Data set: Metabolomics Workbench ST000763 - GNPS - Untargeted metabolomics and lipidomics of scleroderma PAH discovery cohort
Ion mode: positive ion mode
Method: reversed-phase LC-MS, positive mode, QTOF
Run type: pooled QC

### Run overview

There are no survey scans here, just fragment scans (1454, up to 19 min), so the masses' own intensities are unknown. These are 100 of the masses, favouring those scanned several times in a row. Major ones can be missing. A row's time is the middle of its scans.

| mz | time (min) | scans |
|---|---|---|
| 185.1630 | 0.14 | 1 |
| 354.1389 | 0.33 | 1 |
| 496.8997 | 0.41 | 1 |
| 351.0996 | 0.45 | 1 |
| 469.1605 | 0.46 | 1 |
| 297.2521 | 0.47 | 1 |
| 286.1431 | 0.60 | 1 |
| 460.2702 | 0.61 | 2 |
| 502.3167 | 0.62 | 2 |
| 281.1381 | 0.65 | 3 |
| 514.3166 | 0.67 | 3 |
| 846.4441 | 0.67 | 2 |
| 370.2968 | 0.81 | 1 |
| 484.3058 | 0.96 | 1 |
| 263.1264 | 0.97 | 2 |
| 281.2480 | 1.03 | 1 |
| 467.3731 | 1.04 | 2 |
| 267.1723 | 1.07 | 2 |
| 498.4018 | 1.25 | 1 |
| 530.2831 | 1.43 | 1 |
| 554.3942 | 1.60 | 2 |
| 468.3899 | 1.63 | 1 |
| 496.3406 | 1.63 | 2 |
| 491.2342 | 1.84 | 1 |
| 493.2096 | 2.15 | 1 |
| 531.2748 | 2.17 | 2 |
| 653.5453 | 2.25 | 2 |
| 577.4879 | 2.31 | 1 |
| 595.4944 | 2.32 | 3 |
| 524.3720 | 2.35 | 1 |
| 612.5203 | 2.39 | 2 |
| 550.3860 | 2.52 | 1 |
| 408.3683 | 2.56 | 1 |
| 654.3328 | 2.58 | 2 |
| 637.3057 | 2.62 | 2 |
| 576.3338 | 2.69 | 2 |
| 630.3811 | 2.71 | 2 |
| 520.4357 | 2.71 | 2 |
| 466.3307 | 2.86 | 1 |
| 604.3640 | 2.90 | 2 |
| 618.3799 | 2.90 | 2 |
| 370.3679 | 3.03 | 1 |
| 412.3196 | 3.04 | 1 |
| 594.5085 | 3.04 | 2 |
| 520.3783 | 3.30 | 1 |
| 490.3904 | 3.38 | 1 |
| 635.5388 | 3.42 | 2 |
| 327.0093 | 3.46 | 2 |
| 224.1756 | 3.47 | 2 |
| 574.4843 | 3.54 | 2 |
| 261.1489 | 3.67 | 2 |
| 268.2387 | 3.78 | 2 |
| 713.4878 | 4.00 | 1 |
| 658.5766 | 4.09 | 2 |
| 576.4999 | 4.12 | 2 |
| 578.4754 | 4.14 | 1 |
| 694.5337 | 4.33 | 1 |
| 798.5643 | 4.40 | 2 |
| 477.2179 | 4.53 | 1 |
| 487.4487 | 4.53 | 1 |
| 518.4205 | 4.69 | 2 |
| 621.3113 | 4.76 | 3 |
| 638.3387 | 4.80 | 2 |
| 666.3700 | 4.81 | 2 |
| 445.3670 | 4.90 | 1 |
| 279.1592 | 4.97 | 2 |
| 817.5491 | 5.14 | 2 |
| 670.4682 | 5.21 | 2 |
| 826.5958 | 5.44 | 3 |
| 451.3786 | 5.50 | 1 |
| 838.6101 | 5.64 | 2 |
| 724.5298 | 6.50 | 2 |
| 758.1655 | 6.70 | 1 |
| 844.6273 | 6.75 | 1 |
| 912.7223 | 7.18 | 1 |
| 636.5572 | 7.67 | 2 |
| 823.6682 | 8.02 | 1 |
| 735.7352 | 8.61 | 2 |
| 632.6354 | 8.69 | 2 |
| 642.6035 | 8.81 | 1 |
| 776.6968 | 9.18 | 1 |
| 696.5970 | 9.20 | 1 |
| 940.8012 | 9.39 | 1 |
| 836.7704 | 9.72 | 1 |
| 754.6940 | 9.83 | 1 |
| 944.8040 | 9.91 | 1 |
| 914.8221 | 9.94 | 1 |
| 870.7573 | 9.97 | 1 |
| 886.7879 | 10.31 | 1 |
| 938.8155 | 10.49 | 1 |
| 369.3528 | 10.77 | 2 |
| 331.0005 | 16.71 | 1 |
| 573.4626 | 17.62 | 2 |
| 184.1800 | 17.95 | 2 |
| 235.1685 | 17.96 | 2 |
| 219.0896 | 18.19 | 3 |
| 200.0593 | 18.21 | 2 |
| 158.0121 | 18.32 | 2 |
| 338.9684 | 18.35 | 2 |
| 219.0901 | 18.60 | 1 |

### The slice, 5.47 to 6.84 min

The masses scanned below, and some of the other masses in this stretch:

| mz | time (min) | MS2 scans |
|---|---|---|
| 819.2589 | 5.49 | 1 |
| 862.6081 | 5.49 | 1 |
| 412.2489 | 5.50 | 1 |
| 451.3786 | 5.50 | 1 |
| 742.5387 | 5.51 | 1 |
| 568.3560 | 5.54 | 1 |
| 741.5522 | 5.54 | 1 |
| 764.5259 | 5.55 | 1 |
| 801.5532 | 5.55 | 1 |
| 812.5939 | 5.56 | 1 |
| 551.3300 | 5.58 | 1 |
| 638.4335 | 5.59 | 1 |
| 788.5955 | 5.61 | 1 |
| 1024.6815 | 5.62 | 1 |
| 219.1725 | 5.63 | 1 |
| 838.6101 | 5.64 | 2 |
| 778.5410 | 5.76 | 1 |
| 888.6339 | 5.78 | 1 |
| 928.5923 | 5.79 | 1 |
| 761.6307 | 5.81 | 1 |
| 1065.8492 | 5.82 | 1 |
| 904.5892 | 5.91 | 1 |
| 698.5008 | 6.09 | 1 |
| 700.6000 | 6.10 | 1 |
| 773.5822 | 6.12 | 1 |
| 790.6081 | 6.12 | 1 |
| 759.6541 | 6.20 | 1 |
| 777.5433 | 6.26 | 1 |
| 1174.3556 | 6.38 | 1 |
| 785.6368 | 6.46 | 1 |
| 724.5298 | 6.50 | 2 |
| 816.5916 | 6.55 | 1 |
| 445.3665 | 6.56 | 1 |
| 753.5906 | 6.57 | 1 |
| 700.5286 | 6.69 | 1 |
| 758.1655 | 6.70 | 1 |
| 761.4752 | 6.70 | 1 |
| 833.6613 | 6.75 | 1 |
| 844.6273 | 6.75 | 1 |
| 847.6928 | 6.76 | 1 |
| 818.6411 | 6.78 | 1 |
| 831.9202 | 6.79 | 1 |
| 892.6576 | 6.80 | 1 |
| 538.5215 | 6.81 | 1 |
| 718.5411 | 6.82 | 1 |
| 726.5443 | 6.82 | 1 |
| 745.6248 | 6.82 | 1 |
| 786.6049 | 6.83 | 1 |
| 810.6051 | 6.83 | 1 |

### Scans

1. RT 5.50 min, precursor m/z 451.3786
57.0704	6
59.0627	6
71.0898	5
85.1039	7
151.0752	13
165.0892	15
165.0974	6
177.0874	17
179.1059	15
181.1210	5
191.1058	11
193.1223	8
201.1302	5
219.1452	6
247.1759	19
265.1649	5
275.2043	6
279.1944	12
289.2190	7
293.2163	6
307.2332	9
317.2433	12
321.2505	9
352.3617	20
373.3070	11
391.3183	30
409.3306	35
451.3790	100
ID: Precursor loses C3H6 to 409.3306. Fragments with one fitting formula: 57.0704 C4H9+. No confident formula. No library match.

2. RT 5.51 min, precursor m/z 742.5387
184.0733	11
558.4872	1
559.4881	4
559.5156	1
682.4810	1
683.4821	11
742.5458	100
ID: Best ion formula, uncertain: C41H77NO8P+. Class: Glycerophospholipids.
Assigned peaks: m/z 184.0733 C5H15NO4P+ | m/z 682.4810 C38H69NO7P+ loss of C3H8O | m/z 742.5458 precursor

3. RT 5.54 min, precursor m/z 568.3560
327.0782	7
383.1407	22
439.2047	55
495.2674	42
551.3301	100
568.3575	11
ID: C34H51NO4P+; most likely C34H47O4P as [M+NH4]+. No structure assigned.
Ranked candidates for C34H47O4P [M+NH4]+: bis(2,4-ditert-butylphenyl) phenyl phosphate, CC(C)(C)c1ccc(OP(=O)(Oc2ccccc2)Oc2ccc(C(C)(C)C)cc2C(C)(C)C)c(C(C)(C)C)c1: 22% | CC(C)(C)c1ccc(OP(=O)(Oc2ccc(C(C)(C)C)cc2)Oc2ccc(C(C)(C)C)cc2C(C)(C)C)cc1 (in silico): 12% | none of these: 66%
Assigned peaks: m/z 327.0782 C18H16O4P+ | m/z 383.1407 C22H24O4P+ | m/z 439.2047 C26H32O4P+ | m/z 495.2674 C30H40O4P+ loss of C4H11N | m/z 551.3301 C34H48O4P+ loss of NH3 | m/z 568.3575 precursor

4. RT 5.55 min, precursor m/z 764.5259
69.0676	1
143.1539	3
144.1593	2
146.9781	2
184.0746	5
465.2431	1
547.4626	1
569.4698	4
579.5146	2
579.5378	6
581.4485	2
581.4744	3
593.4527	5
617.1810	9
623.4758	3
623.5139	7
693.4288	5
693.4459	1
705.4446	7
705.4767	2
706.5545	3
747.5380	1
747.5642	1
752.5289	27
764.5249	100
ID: Best ion formula, uncertain: C41H76NNaO8P+. This scan alone may not settle the call.

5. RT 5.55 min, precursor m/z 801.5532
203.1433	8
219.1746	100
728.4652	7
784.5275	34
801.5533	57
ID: [M+NH4]+ of C48H69N3O6; best candidate, uncertain: Irganox 3114, CC(C)(C)c1cc(Cn2c(=O)n(Cc3cc(C(C)(C)C)c(O)c(C(C)(C)C)c3)c(=O)n(Cc3cc(C(C)(C)C)c(O)c(C(C)(C)C)c3)c2=O)cc(C(C)(C)C)c1O. Class: Benzene and substituted derivatives.
Ranked candidates for C48H69N3O6 [M+NH4]+: Irganox 3114, CC(C)(C)c1cc(Cn2c(=O)n(Cc3cc(C(C)(C)C)c(O)c(C(C)(C)C)c3)c(=O)n(Cc3cc(C(C)(C)C)c(O)c(C(C)(C)C)c3)c2=O)cc(C(C)(C)C)c1O: 66% | none of these: 34%
Assigned peaks: m/z 203.1433 C14H19O+ | m/z 219.1746 C15H23O+ | m/z 728.4652 C44H62N3O6+ loss of C4H11N | m/z 784.5275 C48H70N3O6+ loss of NH3 | m/z 801.5533 precursor

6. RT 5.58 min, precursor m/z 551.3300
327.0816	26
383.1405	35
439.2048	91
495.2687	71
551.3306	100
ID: Comes out with scan 3, and together they fit one molecule, C34H47O4P, as [M+NH4]+ there and [M+H]+ here. [M+H]+ of C34H47O4P; best candidate, uncertain: bis(2,4-ditert-butylphenyl) phenyl phosphate, CC(C)(C)c1ccc(OP(=O)(Oc2ccccc2)Oc2ccc(C(C)(C)C)cc2C(C)(C)C)c(C(C)(C)C)c1. Class: Organic phosphoric acids and derivatives.
Ranked candidates for C34H47O4P [M+H]+: bis(2,4-ditert-butylphenyl) phenyl phosphate, CC(C)(C)c1ccc(OP(=O)(Oc2ccccc2)Oc2ccc(C(C)(C)C)cc2C(C)(C)C)c(C(C)(C)C)c1: 55% | none of these: 45%
Assigned peaks: m/z 383.1405 C22H24O4P+ | m/z 439.2048 C26H32O4P+ | m/z 495.2687 C30H40O4P+ loss of C4H8 | m/z 551.3306 precursor

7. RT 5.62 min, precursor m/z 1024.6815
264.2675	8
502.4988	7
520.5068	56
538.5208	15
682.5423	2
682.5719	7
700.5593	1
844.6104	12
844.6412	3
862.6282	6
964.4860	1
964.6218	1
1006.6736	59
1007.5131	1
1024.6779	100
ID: C52H98NO18+; most likely C52H97NO18 as [M+H]+. No structure assigned. Class: Sphingolipids.
Ranked candidates for C52H97NO18 [M+H]+: CCCCCCCCCCCCCC=CC(O)C(COC1OC(CO)C(OC2OC(CO)C(OC3OC(CO)C(O)C(O)C3O)C(O)C2O)C(O)C1O)NC(=O)CCCCCCCCCCCCCCC: 27% | iGb3Cer d18:1/16:0, CCCCCCCCCCCCCC=CC(O)C(COC1OC(CO)C(OC2OC(CO)C(O)C(OC3OC(CO)C(O)C(O)C3O)C2O)C(O)C1O)NC(=O)CCCCCCCCCCCCCCC: 7% | CCCCCCCCCCCCCC=CC(O)C(COC1OC(COC2OC(COC3OC(CO)C(O)C(O)C3O)C(O)C(O)C2O)C(O)C(O)C1O)NC(=O)CCCCCCCCCCCCCCC: 4% | none of these: 62%
Assigned peaks: m/z 502.4988 C34H64NO+ | m/z 844.6412 C43H90NO14+ | m/z 862.6282 C46H88NO13+ | m/z 1006.6736 C52H96NO17+ loss of H2O | m/z 1024.6779 precursor

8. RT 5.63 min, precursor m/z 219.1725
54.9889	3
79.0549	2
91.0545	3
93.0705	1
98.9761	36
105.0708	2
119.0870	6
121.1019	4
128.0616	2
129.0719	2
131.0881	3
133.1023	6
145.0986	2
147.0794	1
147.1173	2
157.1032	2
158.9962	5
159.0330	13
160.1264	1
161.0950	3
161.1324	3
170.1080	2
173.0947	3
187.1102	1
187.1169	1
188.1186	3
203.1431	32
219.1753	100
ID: Fragments with one fitting formula: 161.1324 C12H17+. No confident formula. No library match.

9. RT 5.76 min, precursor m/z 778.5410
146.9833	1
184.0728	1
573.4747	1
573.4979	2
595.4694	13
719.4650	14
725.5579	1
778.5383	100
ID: Best ion formula, uncertain: C42H78NNaO8P+.
Assigned peaks: m/z 146.9833 C2H5NaO4P+ | m/z 719.4650 C39H69NaO8P+ loss of C3H9N | m/z 778.5383 precursor

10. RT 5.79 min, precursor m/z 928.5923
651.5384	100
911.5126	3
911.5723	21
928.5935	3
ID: C49H87NO13P+; most likely C49H83O13P as [M+NH4]+. No structure assigned.
Assigned peaks: m/z 911.5723 C49H84O13P+ loss of NH3 | m/z 928.5935 precursor

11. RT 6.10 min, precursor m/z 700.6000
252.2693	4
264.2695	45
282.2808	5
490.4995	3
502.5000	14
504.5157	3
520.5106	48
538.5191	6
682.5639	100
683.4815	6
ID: Formula candidates: C41H83NO5P+ 0.10. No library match.

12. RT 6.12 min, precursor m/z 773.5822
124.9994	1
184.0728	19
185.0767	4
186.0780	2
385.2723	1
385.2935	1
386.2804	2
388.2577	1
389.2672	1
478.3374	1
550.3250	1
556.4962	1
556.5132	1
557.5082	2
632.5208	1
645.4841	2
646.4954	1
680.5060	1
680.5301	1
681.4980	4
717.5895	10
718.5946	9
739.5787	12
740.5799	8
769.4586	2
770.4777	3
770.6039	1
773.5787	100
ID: C42H82N2O8P+; most likely C42H78NO8P as [M+NH4]+. No structure assigned.

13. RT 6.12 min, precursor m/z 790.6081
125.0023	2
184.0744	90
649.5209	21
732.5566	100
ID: Best ion formula, uncertain: C42H85N3O8P+. This ion alone may not settle the call.
Assigned peaks: m/z 184.0744 C5H15NO4P+ | m/z 649.5209 C36H74O7P+ | m/z 732.5566 C40H79NO8P+ loss of C2H6N2

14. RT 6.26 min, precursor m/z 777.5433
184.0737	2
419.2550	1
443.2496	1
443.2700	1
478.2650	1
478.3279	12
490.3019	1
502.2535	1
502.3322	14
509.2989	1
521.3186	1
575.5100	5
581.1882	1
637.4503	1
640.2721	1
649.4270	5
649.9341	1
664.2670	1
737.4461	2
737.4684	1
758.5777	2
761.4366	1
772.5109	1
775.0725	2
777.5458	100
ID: Tentatively the lipid PS 34:2 (C40H74NO10P, [M+NH4]+). This scan alone may not settle the call.
Assigned peaks: m/z 184.0737 C5H15NO4P+ | m/z 443.2700 C22H40N2O5P+ | m/z 478.3279 C24H49NO6P+ | m/z 502.3322 C26H49NO6P+ | m/z 509.2989 C23H46N2O8P+ | m/z 521.3186 C21H50N2O10P+ | m/z 637.4503 C33H66O9P+ | m/z 649.4270 C37H62O7P+ | m/z 777.5458 precursor

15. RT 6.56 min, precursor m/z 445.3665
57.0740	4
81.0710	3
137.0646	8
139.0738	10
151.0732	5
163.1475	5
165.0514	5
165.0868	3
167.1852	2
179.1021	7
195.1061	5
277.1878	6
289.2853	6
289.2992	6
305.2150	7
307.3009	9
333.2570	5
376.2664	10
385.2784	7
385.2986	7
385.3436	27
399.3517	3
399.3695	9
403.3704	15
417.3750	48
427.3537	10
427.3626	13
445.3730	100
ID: Precursor loses H2O to 427.3537, C2H4O2 to 385.3436. Fragments with one fitting formula: 81.0710 C6H9+. No confident formula. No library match.

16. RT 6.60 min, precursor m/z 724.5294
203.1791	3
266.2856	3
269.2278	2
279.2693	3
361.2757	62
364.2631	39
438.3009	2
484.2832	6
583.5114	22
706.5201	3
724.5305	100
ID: Tentatively the lipid PE O-36:5 (C41H74NO7P, [M+H]+).
Assigned peaks: m/z 203.1791 C15H23+ | m/z 266.2856 C18H36N+ | m/z 279.2693 C19H35O+ | m/z 361.2757 C23H37O3+ | m/z 484.2832 C25H43NO6P+ | m/z 583.5114 C39H67O3+ | m/z 706.5201 C41H73NO6P+ loss of H2O | m/z 724.5305 precursor

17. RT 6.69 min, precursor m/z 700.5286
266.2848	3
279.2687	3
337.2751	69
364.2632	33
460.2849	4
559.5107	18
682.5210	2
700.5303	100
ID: Tentatively the lipid PE O-34:3 (C39H74NO7P, [M+H]+).
Assigned peaks: m/z 266.2848 C18H36N+ | m/z 279.2687 C19H35O+ | m/z 337.2751 C21H37O3+ | m/z 460.2849 C23H43NO6P+ | m/z 559.5107 C37H67O3+ | m/z 700.5303 precursor

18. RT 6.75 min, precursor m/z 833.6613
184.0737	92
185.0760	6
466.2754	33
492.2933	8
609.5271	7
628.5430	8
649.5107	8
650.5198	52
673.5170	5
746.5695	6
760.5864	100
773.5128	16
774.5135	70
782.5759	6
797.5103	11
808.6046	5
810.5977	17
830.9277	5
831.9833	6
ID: Tentatively the lipid SM 44:6;O2 (C49H89N2O6P, [M+H]+). This scan alone may not settle the call.
Assigned peaks: m/z 184.0737 C5H15NO4P+ | m/z 466.2754 C25H41NO5P+ | m/z 628.5430 C37H75NO4P+ | m/z 649.5107 C38H70N2O4P+ | m/z 650.5198 C38H71N2O4P+• | m/z 760.5864 C45H81N2O5P+•

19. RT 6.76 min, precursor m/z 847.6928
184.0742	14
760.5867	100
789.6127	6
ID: Likely the lipid PC 39:1 (C47H92NO8P, [M+NH4]+). This scan alone may not settle the call.
Assigned peaks: m/z 184.0742 C5H15NO4P+ | m/z 760.5867 C42H83NO8P+ loss of C5H13N | m/z 789.6127 C43H86N2O8P+ loss of C4H10

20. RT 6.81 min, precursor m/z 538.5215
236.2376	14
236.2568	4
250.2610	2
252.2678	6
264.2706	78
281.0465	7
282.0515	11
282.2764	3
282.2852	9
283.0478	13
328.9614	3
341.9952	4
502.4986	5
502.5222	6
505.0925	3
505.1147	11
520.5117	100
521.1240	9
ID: Tentatively the lipid Cer 34:1;O2 (C34H67NO3, [M+H]+).
Assigned peaks: m/z 236.2376 C16H30N+ | m/z 252.2678 C17H34N+ | m/z 264.2706 C18H34N+ | m/z 502.4986 C34H64NO+ loss of 2 H2O | m/z 520.5117 C34H66NO2+ loss of H2O

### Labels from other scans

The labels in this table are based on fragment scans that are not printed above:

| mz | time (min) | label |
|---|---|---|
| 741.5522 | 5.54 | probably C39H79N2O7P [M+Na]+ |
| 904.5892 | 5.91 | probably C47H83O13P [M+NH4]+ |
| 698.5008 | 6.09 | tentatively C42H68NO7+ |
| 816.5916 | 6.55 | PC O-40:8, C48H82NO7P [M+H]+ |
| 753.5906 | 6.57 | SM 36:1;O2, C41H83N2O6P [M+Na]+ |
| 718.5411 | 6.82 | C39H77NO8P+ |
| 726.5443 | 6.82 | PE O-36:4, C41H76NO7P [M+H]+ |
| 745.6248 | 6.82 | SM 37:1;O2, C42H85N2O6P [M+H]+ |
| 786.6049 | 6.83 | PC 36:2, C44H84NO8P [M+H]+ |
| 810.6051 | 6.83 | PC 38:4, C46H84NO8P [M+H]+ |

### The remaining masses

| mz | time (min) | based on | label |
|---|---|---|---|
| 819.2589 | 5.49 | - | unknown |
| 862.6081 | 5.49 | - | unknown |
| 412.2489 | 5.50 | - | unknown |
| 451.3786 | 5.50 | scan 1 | unknown |
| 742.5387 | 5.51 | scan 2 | tentatively C41H77NO8P+ |
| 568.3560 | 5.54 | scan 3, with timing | probably [M+NH4]+ of the molecule that gives 551.3300 (tentatively bis(2,4-ditert-butylphenyl) phenyl phosphate), usually a lab contaminant |
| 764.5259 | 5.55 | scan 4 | tentatively C41H76NNaO8P+ |
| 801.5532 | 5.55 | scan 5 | tentatively Irganox 3114, C48H69N3O6 [M+NH4]+, usually a lab contaminant |
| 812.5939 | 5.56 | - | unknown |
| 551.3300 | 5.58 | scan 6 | tentatively bis(2,4-ditert-butylphenyl) phenyl phosphate, C34H47O4P [M+H]+, usually a lab contaminant |
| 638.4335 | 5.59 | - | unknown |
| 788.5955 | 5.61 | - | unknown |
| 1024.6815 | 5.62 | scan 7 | probably C52H97NO18 [M+H]+ |
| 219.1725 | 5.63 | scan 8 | unknown |
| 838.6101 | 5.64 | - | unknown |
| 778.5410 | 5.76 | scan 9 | tentatively C42H78NNaO8P+ |
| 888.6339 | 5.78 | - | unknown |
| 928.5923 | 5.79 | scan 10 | probably C49H83O13P [M+NH4]+ |
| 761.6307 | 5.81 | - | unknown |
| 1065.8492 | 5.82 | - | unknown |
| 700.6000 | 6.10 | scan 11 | unknown |
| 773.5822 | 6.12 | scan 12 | probably C42H78NO8P [M+NH4]+ |
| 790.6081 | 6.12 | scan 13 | tentatively C42H85N3O8P+ |
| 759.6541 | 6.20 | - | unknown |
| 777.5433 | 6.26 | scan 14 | tentatively PS 34:2, C40H74NO10P [M+NH4]+ |
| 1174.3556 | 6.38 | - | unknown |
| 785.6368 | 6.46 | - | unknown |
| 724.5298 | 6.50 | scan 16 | tentatively PE O-36:5, C41H74NO7P [M+H]+ |
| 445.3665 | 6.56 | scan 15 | unknown |
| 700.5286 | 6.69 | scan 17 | tentatively PE O-34:3, C39H74NO7P [M+H]+ |
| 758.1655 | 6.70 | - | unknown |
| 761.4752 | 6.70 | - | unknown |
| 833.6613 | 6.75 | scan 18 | tentatively SM 44:6;O2, C49H89N2O6P [M+H]+ |
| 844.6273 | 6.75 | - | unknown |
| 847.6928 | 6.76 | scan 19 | likely PC 39:1, C47H92NO8P [M+NH4]+ |
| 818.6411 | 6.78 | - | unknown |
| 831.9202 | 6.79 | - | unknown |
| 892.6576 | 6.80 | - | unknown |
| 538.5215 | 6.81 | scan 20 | tentatively Cer 34:1;O2, C34H67NO3 [M+H]+ |

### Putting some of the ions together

- At 5.58 min, 2 masses probably come from one molecule, tentatively bis(2,4-ditert-butylphenyl) phenyl phosphate (C34H47O4P), usually a lab contaminant: 551.3300 [M+H]+ and 568.3560 [M+NH4]+.